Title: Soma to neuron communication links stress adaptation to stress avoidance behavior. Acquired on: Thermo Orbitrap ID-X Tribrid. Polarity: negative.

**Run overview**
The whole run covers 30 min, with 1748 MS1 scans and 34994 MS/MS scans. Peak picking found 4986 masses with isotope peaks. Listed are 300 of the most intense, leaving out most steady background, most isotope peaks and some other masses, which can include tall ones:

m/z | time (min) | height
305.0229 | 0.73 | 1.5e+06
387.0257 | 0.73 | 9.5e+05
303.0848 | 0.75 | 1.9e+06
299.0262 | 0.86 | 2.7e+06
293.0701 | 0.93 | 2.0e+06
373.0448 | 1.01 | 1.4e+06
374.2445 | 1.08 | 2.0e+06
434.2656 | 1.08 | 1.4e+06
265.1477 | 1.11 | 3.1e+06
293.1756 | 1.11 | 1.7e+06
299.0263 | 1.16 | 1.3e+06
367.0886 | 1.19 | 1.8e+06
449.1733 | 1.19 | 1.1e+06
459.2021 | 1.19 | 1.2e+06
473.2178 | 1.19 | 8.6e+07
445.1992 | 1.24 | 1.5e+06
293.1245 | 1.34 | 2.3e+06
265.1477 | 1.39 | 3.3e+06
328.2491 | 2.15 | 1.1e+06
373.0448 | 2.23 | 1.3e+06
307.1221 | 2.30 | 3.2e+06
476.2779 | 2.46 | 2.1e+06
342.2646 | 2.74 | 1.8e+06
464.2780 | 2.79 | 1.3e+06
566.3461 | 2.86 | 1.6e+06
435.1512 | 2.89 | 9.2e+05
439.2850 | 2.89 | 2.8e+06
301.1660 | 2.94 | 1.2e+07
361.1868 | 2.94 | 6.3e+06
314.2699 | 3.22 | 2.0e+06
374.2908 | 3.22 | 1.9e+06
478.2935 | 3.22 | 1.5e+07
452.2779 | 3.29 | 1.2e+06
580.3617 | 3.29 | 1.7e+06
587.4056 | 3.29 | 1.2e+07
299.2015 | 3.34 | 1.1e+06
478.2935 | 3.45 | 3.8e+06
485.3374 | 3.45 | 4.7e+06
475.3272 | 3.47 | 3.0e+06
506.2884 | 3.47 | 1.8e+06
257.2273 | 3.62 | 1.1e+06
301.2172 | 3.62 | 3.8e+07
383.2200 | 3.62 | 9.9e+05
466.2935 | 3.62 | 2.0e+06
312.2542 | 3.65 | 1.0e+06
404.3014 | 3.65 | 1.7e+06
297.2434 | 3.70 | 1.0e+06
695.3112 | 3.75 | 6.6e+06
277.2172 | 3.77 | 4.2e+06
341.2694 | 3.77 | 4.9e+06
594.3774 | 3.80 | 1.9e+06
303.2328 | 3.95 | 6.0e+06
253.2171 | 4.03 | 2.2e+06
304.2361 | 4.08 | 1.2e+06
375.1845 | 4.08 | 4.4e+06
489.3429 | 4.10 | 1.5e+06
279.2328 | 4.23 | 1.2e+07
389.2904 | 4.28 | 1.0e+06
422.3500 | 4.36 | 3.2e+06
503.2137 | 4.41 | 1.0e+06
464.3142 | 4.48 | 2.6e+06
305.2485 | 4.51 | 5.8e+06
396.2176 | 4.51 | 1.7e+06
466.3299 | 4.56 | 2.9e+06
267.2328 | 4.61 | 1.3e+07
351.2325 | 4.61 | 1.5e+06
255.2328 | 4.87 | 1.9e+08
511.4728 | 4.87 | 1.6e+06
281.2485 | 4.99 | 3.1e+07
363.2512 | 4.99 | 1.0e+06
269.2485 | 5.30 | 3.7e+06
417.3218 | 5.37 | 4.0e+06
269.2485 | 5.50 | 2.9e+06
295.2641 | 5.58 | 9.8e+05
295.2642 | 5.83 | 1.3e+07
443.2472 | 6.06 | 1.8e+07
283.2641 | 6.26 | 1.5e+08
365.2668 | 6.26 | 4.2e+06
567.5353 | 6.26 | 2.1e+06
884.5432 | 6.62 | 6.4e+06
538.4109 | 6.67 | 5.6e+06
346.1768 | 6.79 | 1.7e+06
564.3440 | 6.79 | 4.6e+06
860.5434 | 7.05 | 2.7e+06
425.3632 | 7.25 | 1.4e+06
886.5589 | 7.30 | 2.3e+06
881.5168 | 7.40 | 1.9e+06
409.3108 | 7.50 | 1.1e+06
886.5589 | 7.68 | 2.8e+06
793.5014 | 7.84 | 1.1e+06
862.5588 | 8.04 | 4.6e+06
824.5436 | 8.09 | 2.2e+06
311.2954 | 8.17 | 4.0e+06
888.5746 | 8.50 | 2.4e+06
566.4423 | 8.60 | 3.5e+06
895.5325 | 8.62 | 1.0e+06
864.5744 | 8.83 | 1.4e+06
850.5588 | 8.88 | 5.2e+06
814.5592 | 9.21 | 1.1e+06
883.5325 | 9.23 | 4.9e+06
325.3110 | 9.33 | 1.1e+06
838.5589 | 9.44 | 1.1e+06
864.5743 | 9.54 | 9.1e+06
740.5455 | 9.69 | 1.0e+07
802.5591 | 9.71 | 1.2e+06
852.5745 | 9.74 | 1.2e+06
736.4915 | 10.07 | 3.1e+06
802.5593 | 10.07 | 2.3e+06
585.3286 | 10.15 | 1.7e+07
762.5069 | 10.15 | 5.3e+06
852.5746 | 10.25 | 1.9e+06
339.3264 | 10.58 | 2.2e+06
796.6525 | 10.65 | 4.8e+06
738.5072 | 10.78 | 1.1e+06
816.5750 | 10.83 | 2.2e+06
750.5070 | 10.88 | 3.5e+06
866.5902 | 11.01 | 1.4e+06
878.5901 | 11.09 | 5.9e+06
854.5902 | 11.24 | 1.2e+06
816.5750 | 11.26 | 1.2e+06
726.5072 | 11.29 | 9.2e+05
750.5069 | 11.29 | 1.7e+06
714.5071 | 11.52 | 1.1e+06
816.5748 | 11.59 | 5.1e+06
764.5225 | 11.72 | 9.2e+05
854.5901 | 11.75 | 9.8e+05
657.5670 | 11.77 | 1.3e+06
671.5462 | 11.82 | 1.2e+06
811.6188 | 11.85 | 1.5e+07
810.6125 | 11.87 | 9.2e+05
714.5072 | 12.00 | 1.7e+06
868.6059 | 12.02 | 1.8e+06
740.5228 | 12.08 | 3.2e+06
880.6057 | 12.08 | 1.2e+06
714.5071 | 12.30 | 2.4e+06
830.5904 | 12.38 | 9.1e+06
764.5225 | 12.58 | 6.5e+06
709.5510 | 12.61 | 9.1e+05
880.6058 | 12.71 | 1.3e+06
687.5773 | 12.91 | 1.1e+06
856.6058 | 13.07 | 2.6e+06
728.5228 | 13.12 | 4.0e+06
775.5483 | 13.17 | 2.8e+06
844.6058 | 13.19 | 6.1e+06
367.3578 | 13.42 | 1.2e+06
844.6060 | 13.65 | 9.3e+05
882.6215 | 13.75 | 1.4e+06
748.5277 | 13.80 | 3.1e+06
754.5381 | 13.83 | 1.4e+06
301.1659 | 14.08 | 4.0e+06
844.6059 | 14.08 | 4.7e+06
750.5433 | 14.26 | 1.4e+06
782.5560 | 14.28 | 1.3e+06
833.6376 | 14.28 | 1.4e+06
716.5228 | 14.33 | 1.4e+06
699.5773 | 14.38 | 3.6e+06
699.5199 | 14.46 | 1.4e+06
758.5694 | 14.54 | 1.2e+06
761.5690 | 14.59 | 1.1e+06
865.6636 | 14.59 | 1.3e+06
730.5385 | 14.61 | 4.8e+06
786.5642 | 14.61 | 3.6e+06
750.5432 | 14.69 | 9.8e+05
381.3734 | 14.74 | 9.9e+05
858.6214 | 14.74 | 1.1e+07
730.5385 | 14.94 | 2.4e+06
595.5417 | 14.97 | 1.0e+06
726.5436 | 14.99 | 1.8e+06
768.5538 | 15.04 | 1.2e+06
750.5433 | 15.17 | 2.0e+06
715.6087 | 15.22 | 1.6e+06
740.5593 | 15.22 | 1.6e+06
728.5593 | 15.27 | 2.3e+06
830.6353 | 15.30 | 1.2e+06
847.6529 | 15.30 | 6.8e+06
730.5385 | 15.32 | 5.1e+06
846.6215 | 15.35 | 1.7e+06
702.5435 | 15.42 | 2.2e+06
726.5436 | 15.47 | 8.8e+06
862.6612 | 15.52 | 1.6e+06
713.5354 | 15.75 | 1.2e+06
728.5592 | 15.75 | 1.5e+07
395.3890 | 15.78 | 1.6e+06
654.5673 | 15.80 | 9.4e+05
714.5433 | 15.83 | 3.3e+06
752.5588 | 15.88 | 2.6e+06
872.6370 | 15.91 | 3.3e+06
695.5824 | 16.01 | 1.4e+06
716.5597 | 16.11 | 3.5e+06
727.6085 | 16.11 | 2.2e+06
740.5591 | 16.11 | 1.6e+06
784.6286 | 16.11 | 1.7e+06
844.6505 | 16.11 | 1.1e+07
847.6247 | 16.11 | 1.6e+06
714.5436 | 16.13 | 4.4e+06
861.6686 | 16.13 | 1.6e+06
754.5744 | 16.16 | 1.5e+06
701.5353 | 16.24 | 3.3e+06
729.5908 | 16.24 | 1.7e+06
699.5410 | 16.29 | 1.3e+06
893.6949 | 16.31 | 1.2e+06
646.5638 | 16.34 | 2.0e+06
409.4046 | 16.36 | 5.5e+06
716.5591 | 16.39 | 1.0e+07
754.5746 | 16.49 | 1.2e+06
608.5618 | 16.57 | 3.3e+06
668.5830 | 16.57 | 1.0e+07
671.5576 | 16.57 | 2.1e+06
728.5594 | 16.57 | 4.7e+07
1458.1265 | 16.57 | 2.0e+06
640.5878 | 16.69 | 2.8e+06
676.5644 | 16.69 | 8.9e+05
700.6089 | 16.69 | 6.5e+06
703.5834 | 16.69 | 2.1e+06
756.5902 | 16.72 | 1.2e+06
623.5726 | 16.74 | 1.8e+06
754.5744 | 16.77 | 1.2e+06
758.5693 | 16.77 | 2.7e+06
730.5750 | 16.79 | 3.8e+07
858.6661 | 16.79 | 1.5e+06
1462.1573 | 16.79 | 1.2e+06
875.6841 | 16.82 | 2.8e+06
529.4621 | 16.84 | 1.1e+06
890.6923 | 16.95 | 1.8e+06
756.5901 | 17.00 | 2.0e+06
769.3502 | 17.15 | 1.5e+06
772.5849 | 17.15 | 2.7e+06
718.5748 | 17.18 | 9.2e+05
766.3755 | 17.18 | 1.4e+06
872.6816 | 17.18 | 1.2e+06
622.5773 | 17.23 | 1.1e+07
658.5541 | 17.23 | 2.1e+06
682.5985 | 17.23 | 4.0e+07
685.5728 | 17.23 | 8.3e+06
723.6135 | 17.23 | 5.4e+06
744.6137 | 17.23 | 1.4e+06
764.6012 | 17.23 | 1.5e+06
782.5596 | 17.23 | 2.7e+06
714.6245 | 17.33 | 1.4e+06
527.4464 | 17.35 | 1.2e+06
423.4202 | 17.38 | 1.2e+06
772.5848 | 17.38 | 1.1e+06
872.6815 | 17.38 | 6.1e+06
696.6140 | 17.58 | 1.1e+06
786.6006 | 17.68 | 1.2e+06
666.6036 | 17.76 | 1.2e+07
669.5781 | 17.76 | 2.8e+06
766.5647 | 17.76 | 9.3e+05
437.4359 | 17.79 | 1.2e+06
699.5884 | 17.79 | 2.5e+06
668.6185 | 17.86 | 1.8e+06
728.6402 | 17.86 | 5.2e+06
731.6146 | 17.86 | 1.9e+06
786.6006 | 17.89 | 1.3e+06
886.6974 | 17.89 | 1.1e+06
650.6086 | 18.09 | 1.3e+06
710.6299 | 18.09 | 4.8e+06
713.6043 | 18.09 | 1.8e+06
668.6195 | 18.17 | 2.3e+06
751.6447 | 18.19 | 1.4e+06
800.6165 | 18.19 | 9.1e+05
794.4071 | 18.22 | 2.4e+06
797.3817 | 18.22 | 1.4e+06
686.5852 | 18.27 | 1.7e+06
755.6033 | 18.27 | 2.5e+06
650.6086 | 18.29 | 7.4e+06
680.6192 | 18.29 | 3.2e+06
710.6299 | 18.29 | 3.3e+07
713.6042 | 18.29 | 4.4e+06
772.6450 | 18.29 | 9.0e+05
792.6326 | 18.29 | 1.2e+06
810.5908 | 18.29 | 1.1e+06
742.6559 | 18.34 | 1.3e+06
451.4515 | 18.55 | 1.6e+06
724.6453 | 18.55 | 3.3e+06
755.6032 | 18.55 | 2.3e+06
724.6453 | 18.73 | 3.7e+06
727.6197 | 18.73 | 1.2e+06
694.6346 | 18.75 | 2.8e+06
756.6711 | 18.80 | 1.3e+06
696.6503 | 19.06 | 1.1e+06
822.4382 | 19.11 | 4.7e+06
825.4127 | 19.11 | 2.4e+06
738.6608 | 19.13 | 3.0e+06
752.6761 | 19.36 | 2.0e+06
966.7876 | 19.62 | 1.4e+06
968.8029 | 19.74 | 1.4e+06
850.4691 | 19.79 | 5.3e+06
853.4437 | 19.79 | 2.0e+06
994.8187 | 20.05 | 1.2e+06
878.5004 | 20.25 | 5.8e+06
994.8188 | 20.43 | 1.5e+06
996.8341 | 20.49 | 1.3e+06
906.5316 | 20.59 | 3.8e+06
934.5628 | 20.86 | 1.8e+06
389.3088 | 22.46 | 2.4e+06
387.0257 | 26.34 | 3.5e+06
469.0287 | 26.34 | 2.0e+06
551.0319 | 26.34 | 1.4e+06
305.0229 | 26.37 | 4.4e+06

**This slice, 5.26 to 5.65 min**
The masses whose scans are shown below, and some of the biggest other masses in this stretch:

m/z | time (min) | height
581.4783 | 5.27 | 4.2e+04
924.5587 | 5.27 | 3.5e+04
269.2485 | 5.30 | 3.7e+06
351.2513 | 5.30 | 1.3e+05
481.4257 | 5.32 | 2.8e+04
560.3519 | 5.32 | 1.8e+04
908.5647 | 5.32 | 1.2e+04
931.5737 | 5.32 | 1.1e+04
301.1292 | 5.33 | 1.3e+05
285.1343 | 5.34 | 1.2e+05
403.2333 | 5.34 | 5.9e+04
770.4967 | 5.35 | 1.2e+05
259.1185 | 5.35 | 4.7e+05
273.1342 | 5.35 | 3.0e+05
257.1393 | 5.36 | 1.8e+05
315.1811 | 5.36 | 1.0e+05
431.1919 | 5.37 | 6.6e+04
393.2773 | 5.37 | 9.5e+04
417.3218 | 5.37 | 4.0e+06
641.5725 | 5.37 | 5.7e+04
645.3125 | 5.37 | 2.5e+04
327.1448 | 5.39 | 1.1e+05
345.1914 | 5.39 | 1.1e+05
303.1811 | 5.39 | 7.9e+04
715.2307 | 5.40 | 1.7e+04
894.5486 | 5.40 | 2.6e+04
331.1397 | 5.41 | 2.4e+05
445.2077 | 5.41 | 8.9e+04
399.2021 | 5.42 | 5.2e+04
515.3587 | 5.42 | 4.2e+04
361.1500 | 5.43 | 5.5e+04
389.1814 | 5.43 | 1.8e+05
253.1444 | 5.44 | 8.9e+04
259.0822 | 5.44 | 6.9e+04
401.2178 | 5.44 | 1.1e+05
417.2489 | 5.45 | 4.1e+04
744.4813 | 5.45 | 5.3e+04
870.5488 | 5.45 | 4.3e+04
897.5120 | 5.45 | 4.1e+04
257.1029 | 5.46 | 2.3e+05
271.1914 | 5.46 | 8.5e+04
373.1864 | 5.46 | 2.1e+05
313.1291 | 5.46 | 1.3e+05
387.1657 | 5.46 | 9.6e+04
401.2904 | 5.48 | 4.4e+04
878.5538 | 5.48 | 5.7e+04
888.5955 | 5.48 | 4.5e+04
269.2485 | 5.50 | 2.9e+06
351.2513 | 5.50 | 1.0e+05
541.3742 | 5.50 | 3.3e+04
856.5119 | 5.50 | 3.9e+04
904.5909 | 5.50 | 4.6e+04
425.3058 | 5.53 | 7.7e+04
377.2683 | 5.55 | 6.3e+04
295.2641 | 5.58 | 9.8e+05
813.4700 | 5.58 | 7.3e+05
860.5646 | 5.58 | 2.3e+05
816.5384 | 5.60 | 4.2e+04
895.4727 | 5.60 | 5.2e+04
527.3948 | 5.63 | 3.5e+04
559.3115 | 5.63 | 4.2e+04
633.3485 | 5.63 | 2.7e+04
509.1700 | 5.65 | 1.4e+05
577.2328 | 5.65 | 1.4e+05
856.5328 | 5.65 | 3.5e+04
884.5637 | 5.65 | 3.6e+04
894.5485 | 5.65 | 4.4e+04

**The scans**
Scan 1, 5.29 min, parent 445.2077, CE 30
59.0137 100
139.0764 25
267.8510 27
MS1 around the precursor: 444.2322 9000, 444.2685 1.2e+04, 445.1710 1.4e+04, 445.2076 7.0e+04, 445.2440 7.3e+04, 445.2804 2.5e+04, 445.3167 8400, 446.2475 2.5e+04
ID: Ion formula C21H33O10-; adduct and structure open. Another ion of the same compound would help confirm this. Estimated probability 0.93.
Peaks:
139.0764 = C8H11O2-
59.0137 = C2H3O2-

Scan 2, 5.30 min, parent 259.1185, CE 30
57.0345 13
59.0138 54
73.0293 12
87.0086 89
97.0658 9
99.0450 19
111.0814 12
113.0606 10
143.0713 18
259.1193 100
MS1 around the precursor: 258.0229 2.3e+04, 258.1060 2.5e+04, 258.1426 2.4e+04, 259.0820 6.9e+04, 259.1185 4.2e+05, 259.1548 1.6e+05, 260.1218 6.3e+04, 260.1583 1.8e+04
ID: Ion formula C12H19O6-; adduct and structure open. Estimated probability 1.00.
Peaks:
259.1193 = precursor
143.0713 = C7H11O3-
113.0606 = C6H9O2-
111.0814 = C7H11O-
99.0450 = C5H7O2-
97.0658 = C6H9O-
87.0086 = C3H3O3-
73.0293 = C3H5O2-
59.0138 = C2H3O2-
57.0345 = C3H5O-

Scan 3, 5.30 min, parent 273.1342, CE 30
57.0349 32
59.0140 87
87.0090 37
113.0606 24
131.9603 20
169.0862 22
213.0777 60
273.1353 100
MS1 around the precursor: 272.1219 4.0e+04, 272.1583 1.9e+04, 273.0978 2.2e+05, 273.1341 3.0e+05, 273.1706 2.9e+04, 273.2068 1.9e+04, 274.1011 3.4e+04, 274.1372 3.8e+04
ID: Ion formula C13H21O6-; adduct and structure open. Estimated probability 1.00.
Peaks:
273.1353 = precursor
213.0777 = C10H13O5-
169.0862 = C9H13O3-
113.0606 = C6H9O2-
87.0090 = C3H3O3-
59.0140 = C2H3O2-
57.0349 = C3H5O-

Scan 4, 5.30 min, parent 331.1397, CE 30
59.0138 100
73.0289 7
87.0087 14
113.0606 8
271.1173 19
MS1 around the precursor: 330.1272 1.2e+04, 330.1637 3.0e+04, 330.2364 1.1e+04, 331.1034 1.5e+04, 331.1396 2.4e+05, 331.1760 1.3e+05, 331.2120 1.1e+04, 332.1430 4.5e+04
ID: Ion formula C15H23O8-; adduct and structure open. Estimated probability 0.99.
Peaks:
113.0606 = C6H9O2-
87.0087 = C3H3O3-
73.0289 = C3H5O2-
59.0138 = C2H3O2-

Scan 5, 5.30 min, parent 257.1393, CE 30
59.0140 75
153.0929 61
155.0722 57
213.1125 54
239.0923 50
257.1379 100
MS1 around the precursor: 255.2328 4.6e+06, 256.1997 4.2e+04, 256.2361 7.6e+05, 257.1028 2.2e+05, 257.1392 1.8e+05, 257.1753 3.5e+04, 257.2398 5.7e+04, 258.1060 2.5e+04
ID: Ion formula C13H21O5-; adduct and structure open. Estimated probability 0.93.
Peaks:
257.1379 = precursor
213.1125 = C11H17O4-
155.0722 = C8H11O3-
153.0929 = C9H13O2-
59.0140 = C2H3O2-

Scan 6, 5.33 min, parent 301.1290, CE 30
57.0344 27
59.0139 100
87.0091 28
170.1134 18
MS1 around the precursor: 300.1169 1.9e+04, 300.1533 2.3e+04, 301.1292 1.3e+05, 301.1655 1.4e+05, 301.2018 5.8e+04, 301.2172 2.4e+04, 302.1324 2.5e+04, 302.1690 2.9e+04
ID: Ion formula C14H21O7-; adduct and structure open. Estimated probability 0.98.
Peaks:
87.0091 = C3H3O3-
59.0139 = C2H3O2-
57.0344 = C3H5O-

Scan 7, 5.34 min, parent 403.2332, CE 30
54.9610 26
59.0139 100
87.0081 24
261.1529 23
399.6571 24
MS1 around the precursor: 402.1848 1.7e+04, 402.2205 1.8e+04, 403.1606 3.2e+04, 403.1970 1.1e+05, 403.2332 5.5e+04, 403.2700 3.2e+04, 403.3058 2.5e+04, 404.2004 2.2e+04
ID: Ion formula C20H35O8-; adduct and structure open. Estimated probability 0.94.
Peaks:
87.0081 = C3H3O3-
59.0139 = C2H3O2-

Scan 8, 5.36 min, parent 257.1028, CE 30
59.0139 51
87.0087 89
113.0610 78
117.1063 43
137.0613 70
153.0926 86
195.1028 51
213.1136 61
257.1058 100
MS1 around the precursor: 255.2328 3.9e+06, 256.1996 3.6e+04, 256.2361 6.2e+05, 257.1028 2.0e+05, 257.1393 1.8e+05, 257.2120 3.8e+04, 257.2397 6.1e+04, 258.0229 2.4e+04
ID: Ion formula C12H17O6-; adduct and structure open. Estimated probability 0.99.
Peaks:
257.1058 = precursor
213.1136 = C11H17O4-
195.1028 = C11H15O3-
153.0926 = C9H13O2-
137.0613 = C8H9O2-
113.0610 = C6H9O2-
87.0087 = C3H3O3-
59.0139 = C2H3O2-

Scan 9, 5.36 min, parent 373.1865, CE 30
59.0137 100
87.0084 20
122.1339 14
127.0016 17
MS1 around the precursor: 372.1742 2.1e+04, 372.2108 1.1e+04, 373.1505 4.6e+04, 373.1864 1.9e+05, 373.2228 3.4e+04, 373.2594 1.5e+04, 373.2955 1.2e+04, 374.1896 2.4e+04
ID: Tentative composition C18H29O8-. Estimated probability 0.72.
Peaks:
87.0084 = C3H3O3-
59.0137 = C2H3O2-

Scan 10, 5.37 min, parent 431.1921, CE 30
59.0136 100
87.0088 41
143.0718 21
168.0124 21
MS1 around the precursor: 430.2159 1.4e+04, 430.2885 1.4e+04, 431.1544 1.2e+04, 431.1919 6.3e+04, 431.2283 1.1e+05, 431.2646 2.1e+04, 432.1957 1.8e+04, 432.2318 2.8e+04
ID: Tentative composition C20H31O10-. Estimated probability 0.69. The spectrum may be mixed.
Peaks:
143.0718 = C7H11O3-
87.0088 = C3H3O3-
59.0136 = C2H3O2-

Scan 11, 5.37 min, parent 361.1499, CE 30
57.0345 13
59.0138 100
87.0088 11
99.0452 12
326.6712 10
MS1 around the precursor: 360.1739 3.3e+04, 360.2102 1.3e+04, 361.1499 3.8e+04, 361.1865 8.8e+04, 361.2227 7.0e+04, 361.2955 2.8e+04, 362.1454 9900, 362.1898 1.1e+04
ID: Ion formula C16H25O9-; adduct and structure open. Estimated probability 0.98.
Peaks:
99.0452 = C5H7O2-
87.0088 = C3H3O3-
59.0138 = C2H3O2-
57.0345 = C3H5O-

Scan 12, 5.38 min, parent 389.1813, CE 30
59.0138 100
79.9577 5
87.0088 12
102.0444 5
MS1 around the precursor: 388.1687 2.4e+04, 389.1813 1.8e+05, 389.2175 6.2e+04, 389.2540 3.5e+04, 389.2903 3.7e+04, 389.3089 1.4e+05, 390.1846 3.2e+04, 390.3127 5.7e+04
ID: Ion formula C18H29O9-; adduct and structure open. Estimated probability 0.94.
Peaks:
87.0088 = C3H3O3-
59.0138 = C2H3O2-

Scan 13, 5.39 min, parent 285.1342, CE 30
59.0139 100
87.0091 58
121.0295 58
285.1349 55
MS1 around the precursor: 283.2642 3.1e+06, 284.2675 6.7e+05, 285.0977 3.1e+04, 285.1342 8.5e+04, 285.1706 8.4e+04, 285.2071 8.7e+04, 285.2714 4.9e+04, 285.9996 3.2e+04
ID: Ion formula C14H21O6-; adduct and structure open. Estimated probability 0.99.
Peaks:
285.1349 = precursor
121.0295 = C7H5O2-
87.0091 = C3H3O3-
59.0139 = C2H3O2-

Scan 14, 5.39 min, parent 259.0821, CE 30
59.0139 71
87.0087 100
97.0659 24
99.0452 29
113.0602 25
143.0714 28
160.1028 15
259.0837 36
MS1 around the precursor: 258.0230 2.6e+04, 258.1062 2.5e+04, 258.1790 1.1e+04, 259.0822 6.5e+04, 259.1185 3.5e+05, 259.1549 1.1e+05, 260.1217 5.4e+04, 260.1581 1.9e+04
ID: Ion formula C11H15O7-; adduct and structure open. Estimated probability 0.99.
Peaks:
259.0837 = precursor
143.0714 = C7H11O3-
113.0602 = C6H9O2-
99.0452 = C5H7O2-
97.0659 = C6H9O-
87.0087 = C3H3O3-
59.0139 = C2H3O2-

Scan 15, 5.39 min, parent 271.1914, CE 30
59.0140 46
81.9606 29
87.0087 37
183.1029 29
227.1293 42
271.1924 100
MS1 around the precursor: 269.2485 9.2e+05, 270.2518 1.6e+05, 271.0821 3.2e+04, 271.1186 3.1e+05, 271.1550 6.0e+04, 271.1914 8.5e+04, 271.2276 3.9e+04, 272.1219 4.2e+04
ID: Ion formula C15H27O4-; adduct and structure open. Estimated probability 0.99.
Peaks:
271.1924 = precursor
227.1293 = C12H19O4-
183.1029 = C10H15O3-
87.0087 = C3H3O3-
59.0140 = C2H3O2-

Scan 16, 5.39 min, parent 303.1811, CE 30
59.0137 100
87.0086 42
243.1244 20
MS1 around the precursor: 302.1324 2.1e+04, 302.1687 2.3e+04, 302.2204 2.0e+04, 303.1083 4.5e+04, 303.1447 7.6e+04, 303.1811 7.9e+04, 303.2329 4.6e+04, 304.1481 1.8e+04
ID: Ion formula C15H27O6-; adduct and structure open. Estimated probability 0.99.
Peaks:
243.1244 = C12H19O5-
87.0086 = C3H3O3-
59.0137 = C2H3O2-

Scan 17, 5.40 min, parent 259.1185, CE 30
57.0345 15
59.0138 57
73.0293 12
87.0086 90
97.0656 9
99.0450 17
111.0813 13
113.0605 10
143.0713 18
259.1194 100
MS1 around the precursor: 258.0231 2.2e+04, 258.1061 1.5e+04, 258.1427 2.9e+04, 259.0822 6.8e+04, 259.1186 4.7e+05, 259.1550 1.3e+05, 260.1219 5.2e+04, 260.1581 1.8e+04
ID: Ion formula C12H19O6-; adduct and structure open. Estimated probability 1.00.
Peaks:
259.1194 = precursor
143.0713 = C7H11O3-
113.0605 = C6H9O2-
111.0813 = C7H11O-
99.0450 = C5H7O2-
97.0656 = C6H9O-
87.0086 = C3H3O3-
73.0293 = C3H5O2-
59.0138 = C2H3O2-
57.0345 = C3H5O-

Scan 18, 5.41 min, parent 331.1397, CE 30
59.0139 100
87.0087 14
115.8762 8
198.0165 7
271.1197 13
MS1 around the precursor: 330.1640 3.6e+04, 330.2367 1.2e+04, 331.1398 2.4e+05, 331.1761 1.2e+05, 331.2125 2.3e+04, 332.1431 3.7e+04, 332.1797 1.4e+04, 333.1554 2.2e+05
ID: Ion formula C15H23O8-; adduct and structure open. Estimated probability 0.99.
Peaks:
87.0087 = C3H3O3-
59.0139 = C2H3O2-

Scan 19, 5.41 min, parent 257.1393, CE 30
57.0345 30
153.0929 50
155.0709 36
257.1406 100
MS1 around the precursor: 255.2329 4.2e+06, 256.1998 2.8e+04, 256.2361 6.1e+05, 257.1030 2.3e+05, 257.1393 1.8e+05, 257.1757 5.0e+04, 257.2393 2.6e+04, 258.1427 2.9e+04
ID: Ion formula C13H21O5-; adduct and structure open. Estimated probability 0.96.
Peaks:
257.1406 = precursor
155.0709 = C8H11O3-
153.0929 = C9H13O2-
57.0345 = C3H5O-

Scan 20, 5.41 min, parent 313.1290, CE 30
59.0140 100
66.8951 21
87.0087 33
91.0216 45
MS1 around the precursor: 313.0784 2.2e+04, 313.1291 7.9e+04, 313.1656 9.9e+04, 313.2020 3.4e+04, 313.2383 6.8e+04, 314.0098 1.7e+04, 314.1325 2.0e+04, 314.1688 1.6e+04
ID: Ion formula C15H21O7-; adduct and structure open. Another ion of the same compound would help confirm this. Estimated probability 0.97.
Peaks:
87.0087 = C3H3O3-
59.0140 = C2H3O2-

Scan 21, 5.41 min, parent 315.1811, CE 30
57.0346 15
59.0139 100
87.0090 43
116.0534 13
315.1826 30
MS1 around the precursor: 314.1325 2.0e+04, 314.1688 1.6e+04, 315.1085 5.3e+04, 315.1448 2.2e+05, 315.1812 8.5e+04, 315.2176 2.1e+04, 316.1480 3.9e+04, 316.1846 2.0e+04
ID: Ion formula C16H27O6-; adduct and structure open. Estimated probability 0.99.
Peaks:
315.1826 = precursor
87.0090 = C3H3O3-
59.0139 = C2H3O2-
57.0346 = C3H5O-

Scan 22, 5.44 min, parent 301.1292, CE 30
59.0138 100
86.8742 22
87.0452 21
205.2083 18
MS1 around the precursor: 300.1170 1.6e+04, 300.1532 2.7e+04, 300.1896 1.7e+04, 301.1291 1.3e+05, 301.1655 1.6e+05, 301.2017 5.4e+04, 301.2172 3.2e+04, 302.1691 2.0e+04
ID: Tentative composition C14H21O7-. Estimated probability 0.61. The spectrum may be mixed.
Peaks:
87.0452 = C4H7O2-
59.0138 = C2H3O2-

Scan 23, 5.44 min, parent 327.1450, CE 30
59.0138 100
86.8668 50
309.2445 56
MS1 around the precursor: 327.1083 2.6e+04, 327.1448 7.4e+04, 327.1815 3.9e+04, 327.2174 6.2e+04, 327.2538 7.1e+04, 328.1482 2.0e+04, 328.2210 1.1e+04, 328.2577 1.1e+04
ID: Ion formula C16H23O7-; adduct and structure open. This scan alone may not settle the call. The spectrum may be mixed.

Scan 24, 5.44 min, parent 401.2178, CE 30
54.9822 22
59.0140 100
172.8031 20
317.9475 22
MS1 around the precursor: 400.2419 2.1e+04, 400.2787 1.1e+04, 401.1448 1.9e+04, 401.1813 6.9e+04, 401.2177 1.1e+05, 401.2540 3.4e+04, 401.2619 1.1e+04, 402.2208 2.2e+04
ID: Tentative composition C20H33O8-. Estimated probability 0.89. The spectrum may be mixed.
Peaks:
59.0140 = C2H3O2-

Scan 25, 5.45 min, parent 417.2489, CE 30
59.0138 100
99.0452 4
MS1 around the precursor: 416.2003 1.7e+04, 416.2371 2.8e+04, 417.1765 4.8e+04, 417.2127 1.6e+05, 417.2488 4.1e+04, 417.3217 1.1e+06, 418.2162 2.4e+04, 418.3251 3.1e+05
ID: Ion formula C21H37O8-; adduct and structure open. Estimated probability 0.94.
Peaks:
99.0452 = C5H7O2-
59.0138 = C2H3O2-

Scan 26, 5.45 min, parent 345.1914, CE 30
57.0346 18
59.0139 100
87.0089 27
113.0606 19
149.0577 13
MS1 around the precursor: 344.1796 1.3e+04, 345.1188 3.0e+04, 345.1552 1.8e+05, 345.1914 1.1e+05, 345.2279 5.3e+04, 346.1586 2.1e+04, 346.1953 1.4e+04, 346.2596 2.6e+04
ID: Ion formula C17H29O7-; adduct and structure open. Estimated probability 0.98.
Peaks:
113.0606 = C6H9O2-
87.0089 = C3H3O3-
59.0139 = C2H3O2-
57.0346 = C3H5O-

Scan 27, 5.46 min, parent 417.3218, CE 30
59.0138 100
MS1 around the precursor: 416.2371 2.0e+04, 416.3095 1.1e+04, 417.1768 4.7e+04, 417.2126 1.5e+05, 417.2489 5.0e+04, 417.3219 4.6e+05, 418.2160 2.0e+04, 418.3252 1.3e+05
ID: Tentative composition C23H45O6-. Estimated probability 0.76.
Peaks:
59.0138 = C2H3O2-

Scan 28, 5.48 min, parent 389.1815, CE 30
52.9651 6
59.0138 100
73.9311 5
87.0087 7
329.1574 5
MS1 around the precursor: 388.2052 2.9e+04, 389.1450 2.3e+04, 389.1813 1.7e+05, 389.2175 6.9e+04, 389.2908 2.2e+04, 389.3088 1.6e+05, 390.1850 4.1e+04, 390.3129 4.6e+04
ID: Ion formula C18H29O9-; adduct and structure open. Estimated probability 0.97.
Peaks:
87.0087 = C3H3O3-
59.0138 = C2H3O2-

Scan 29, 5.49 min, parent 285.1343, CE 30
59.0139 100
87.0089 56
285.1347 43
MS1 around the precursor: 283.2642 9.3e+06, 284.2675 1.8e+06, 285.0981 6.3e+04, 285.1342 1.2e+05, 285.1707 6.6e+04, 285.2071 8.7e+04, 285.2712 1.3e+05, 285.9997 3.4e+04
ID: Ion formula C14H21O6-; adduct and structure open. Estimated probability 0.98.
Peaks:
285.1347 = precursor
87.0089 = C3H3O3-
59.0139 = C2H3O2-

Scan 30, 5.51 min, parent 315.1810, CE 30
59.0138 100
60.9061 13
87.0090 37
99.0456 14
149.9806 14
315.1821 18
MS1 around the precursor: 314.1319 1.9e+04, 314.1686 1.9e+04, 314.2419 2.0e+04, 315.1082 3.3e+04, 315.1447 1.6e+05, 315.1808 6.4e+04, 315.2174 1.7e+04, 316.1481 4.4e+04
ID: Ion formula C16H27O6-; adduct and structure open. Estimated probability 0.99.
Peaks:
315.1821 = precursor
99.0456 = C5H7O2-
87.0090 = C3H3O3-
59.0138 = C2H3O2-

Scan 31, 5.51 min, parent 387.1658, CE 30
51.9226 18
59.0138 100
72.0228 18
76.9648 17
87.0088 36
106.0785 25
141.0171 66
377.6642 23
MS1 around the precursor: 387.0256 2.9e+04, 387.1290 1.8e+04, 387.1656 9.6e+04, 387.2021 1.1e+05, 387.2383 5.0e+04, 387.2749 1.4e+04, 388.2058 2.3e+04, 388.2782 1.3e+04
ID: Tentative composition C18H27O9-. This scan alone may not settle the call. Estimated probability 0.90. The spectrum may be mixed.
Peaks:
106.0785 = C8H10-•
87.0088 = C3H3O3-
59.0138 = C2H3O2-

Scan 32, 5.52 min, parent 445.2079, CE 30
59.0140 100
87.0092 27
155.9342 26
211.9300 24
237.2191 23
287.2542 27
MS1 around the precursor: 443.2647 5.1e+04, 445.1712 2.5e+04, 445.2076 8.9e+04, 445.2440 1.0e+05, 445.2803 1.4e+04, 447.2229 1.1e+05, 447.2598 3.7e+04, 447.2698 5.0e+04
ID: Tentative composition C21H33O10-. This scan alone may not settle the call. Estimated probability 0.84. The spectrum may be mixed.
Peaks:
87.0092 = C3H3O3-
59.0140 = C2H3O2-

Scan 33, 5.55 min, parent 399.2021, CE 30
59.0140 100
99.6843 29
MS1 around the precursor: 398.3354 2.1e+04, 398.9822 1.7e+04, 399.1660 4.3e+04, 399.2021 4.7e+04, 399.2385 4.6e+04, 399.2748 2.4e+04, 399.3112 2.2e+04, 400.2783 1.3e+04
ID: Tentative composition C20H31O8-. This scan alone may not settle the call. Estimated probability 0.85. The spectrum may be mixed.
Peaks:
59.0140 = C2H3O2-

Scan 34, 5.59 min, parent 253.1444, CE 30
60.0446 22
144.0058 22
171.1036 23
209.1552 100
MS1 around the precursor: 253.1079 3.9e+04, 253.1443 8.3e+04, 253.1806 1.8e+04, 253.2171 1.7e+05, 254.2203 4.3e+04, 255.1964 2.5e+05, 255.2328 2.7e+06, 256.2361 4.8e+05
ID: Ion C14H21O4-, likely [M-H]- of C14H22O4; structure open. Estimated probability 0.85. The spectrum may be mixed.
Ranked candidates for C14H22O4 [M-H]-:
C=C1C(=O)OC(CCCCCCCC)C1C(=O)O, p=26%
4-methyl-2-octyl-5-oxo-2H-furan-3-carboxylic acid, CCCCCCCCC1OC(=O)C(C)=C1C(=O)O, p=5%
none of these, p=69%
Peaks:
209.1552 = C13H21O2-
171.1036 = C9H15O3-

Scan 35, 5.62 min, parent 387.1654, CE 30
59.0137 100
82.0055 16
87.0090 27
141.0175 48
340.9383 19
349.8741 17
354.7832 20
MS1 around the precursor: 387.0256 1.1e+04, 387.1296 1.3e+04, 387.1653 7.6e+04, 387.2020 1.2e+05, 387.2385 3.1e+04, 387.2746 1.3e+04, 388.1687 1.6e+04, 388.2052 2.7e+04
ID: Tentative composition C18H27O9-. This scan alone may not settle the call. Estimated probability 0.86. The spectrum may be mixed.
Peaks:
87.0090 = C3H3O3-
82.0055 = C4H2O2-•
59.0137 = C2H3O2-

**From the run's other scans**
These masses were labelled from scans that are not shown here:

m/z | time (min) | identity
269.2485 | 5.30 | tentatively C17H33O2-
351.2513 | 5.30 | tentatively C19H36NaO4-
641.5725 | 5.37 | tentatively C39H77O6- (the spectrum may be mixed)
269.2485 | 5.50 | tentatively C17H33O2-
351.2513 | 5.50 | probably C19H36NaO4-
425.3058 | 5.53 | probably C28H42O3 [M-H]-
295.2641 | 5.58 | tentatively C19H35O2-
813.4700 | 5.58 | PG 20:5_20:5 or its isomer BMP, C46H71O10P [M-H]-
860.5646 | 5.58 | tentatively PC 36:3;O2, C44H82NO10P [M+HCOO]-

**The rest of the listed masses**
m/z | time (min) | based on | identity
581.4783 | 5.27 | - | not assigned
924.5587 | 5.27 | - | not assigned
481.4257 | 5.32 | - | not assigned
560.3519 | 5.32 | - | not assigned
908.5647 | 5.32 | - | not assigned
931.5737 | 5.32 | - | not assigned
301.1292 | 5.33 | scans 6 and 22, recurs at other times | C14H21O7- (perhaps background, or a peak's tail)
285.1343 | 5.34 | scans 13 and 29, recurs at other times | C14H21O6- (perhaps background, or a peak's tail)
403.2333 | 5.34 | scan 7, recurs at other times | C20H35O8- (perhaps background, or a peak's tail)
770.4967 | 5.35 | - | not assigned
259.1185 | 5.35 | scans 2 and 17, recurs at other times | C12H19O6- (perhaps background, or a peak's tail)
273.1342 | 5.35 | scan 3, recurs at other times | C13H21O6- (perhaps background, or a peak's tail)
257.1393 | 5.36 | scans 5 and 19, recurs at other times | C13H21O5- (perhaps background, or a peak's tail)
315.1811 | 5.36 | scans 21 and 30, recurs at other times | C16H27O6- (perhaps background, or a peak's tail)
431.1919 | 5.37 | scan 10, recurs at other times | tentatively C20H31O10- (the spectrum may be mixed) (perhaps background, or a peak's tail)
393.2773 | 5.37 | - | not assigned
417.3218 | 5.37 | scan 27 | tentatively C23H45O6-
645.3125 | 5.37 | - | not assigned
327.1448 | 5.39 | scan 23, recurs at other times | probably C16H23O7- (the spectrum may be mixed) (perhaps background, or a peak's tail)
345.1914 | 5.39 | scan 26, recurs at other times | C17H29O7- (perhaps background, or a peak's tail)
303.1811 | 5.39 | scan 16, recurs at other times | C15H27O6- (perhaps background, or a peak's tail)
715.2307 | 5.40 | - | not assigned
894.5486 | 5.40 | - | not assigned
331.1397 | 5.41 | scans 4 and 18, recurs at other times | C15H23O8- (perhaps background, or a peak's tail)
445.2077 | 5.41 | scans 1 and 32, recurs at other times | probably C21H33O10- (perhaps background, or a peak's tail)
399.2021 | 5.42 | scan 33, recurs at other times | tentatively C20H31O8- (the spectrum may be mixed) (perhaps background, or a peak's tail)
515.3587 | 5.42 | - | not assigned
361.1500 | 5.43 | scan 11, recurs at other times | C16H25O9- (perhaps background, or a peak's tail)
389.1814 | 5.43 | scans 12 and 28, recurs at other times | C18H29O9- (perhaps background, or a peak's tail)
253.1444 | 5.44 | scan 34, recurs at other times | probably C14H22O4 [M-H]- (the spectrum may be mixed) (perhaps background, or a peak's tail)
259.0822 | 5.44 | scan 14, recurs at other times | C11H15O7- (perhaps background, or a peak's tail)
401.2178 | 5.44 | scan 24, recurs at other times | tentatively C20H33O8- (the spectrum may be mixed) (perhaps background, or a peak's tail)
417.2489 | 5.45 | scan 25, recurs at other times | C21H37O8- (perhaps background, or a peak's tail)
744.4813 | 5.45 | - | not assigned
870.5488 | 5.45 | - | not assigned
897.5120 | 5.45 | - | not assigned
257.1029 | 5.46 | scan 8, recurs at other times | C12H17O6- (perhaps background, or a peak's tail)
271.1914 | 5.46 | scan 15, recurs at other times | C15H27O4- (perhaps background, or a peak's tail)
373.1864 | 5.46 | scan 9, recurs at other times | tentatively C18H29O8- (perhaps background, or a peak's tail)
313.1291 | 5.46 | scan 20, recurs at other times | probably C15H21O7- (perhaps background, or a peak's tail)
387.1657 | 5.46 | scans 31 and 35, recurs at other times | tentatively C18H27O9- (the spectrum may be mixed) (perhaps background, or a peak's tail)
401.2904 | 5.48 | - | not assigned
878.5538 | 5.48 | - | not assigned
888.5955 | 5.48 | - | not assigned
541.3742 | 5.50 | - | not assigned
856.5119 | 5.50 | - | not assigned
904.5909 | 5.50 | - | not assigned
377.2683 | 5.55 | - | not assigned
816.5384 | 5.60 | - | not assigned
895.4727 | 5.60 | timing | probably [M-H+CH3COONa]- of the molecule that gives 813.4700 (PG 20:5_20:5 or its isomer BMP)
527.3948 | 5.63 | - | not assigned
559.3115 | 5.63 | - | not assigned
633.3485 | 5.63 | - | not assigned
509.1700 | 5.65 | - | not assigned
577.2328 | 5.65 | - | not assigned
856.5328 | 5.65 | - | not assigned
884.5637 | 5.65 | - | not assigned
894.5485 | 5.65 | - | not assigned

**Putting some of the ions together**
- At 5.58 min, 2 masses probably come from one molecule, PG 20:5_20:5 or its isomer BMP (C46H71O10P): 813.4700 [M-H]- and 895.4727 [M-H+CH3COONa]-.